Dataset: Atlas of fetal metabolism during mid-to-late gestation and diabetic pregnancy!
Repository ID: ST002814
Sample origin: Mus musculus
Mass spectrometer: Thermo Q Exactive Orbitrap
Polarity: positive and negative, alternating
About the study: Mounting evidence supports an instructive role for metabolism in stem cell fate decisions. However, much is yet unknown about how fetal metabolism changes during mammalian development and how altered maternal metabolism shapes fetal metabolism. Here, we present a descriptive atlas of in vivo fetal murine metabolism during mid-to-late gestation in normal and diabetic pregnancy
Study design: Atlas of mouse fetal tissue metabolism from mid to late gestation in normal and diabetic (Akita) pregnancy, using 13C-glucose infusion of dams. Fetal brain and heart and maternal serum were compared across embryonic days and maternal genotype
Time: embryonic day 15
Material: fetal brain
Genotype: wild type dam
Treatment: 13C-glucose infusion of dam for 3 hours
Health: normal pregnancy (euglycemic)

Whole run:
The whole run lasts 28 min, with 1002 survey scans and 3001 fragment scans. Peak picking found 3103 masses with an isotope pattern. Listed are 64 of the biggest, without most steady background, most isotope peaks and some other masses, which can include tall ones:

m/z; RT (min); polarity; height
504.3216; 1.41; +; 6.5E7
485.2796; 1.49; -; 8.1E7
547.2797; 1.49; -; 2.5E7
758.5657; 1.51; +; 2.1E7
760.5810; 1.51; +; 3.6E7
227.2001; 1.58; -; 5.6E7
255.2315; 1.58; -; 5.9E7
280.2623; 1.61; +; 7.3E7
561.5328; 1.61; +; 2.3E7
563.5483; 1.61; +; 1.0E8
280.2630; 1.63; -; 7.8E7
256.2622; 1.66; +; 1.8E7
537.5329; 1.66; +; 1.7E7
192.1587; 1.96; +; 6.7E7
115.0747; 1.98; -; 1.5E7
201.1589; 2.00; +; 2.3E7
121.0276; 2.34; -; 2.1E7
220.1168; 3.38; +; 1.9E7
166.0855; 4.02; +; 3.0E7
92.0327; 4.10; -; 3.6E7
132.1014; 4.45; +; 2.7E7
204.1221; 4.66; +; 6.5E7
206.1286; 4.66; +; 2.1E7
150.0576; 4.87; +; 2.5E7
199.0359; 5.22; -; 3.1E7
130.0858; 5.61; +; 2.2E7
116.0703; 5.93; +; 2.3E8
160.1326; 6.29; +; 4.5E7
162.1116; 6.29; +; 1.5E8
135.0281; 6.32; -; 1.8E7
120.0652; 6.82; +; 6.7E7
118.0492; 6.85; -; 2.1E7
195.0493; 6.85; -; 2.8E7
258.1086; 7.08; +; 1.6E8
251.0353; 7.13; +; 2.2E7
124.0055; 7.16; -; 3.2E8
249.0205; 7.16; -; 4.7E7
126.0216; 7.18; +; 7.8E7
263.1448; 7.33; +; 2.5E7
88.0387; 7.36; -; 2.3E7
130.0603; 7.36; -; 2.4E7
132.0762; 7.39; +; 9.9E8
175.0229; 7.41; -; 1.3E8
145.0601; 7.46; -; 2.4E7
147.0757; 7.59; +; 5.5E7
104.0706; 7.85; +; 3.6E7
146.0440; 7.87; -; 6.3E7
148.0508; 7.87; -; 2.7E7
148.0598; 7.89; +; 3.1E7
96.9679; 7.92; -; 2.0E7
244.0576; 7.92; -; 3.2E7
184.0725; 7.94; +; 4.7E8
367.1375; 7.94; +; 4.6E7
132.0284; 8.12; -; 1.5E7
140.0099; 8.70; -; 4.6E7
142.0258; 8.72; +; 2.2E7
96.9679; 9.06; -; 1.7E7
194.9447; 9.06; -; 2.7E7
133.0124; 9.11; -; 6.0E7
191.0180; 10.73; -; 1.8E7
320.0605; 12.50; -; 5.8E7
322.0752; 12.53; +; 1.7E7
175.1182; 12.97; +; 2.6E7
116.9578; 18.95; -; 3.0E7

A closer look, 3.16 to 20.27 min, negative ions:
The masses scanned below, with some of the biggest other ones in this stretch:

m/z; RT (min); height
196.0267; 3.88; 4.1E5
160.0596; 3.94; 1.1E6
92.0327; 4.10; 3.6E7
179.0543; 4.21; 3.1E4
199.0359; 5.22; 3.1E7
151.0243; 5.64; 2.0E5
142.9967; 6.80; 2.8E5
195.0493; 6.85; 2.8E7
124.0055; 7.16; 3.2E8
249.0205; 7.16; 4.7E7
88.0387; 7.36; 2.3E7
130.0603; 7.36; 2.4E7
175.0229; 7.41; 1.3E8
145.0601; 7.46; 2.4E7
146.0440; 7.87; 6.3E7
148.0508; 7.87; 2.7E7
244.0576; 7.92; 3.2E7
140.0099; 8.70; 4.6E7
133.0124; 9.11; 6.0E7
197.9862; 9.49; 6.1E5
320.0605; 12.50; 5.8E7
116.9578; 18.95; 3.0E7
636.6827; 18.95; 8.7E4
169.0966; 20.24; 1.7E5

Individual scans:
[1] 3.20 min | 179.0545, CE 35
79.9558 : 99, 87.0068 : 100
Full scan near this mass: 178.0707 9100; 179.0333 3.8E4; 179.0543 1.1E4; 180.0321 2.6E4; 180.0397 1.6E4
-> Best ion formula, uncertain: C6H11O6-. A better scan would help confirm this. The spectrum may be mixed.

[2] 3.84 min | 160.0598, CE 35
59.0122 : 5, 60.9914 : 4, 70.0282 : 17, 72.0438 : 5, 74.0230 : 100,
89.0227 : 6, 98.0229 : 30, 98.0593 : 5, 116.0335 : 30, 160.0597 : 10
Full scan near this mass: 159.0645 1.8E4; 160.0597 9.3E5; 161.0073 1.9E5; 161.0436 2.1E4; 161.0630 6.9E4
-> Likely N-acetyl-threonine, CC(=O)NC(C(=O)O)C(C)O (C6H11NO4, [M-H]-). Much of the strong signal is not assigned to this ion.

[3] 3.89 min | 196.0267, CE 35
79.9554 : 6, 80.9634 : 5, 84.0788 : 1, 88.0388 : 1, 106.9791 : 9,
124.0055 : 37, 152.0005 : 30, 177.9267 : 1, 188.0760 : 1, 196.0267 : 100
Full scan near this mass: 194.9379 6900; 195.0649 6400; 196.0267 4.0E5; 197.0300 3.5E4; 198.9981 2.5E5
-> The ion is C5H10NO5S-.

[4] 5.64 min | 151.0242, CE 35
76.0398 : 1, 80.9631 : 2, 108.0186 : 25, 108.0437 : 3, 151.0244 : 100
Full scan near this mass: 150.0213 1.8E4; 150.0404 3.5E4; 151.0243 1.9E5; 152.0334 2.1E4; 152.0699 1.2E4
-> Best ion formula, uncertain: C4H7O6-.

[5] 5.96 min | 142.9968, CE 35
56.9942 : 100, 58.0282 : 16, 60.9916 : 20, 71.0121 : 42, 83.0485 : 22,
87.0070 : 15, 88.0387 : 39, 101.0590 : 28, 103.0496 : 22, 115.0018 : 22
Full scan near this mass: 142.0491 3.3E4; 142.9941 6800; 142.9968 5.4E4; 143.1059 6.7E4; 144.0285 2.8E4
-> Not annotated. The spectrum may be mixed.

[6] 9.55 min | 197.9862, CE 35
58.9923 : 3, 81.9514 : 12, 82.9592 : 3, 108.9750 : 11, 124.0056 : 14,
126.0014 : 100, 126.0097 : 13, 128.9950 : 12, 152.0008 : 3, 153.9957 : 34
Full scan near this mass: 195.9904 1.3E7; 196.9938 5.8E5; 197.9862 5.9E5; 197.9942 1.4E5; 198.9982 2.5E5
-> Tentative formulas, best first: C7H4NO4S- 0.71. If right, neutral C7H5NO4S, [M-H]-. Assuming C7H4NO4S-: fragment formulas: 153.9957 C6H4NO2S-, 126.0014 C5H4NOS-.

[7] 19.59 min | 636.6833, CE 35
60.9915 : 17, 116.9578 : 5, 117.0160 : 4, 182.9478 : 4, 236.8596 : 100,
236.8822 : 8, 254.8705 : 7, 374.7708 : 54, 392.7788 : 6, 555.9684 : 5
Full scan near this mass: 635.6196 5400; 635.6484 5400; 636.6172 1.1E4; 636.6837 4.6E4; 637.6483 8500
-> Reads as inorganic or metal-containing ion.

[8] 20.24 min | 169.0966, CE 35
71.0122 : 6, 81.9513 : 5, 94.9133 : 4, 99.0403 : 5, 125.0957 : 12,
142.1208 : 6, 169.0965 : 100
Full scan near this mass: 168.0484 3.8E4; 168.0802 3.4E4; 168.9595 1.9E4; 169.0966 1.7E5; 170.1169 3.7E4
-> Best ion formula, uncertain: C8H13N2O2-. This spectrum alone may not be enough to confirm it.

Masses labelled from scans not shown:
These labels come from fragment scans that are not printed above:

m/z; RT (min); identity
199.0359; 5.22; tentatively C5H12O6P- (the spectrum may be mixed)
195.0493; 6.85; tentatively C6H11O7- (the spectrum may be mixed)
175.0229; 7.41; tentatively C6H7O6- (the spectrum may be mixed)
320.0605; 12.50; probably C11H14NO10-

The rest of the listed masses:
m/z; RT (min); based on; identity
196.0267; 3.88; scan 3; probably C5H10NO5S-
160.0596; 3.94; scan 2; likely N-acetyl-threonine, C6H11NO4 [M-H]- (the spectrum may be mixed)
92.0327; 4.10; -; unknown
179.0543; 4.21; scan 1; tentatively C6H11O6- (the spectrum may be mixed)
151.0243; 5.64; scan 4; tentatively C4H7O6-
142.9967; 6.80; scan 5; unknown
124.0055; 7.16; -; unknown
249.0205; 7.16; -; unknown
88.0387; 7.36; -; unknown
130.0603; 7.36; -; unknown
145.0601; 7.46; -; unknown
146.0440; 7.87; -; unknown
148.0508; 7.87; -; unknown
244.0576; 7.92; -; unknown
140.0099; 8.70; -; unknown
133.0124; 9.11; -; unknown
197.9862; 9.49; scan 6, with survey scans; probably an isotope peak of 195.9904
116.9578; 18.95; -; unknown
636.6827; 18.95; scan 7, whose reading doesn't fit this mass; unknown
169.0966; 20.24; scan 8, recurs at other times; tentatively C8H13N2O2- (perhaps background, or a peak's tail)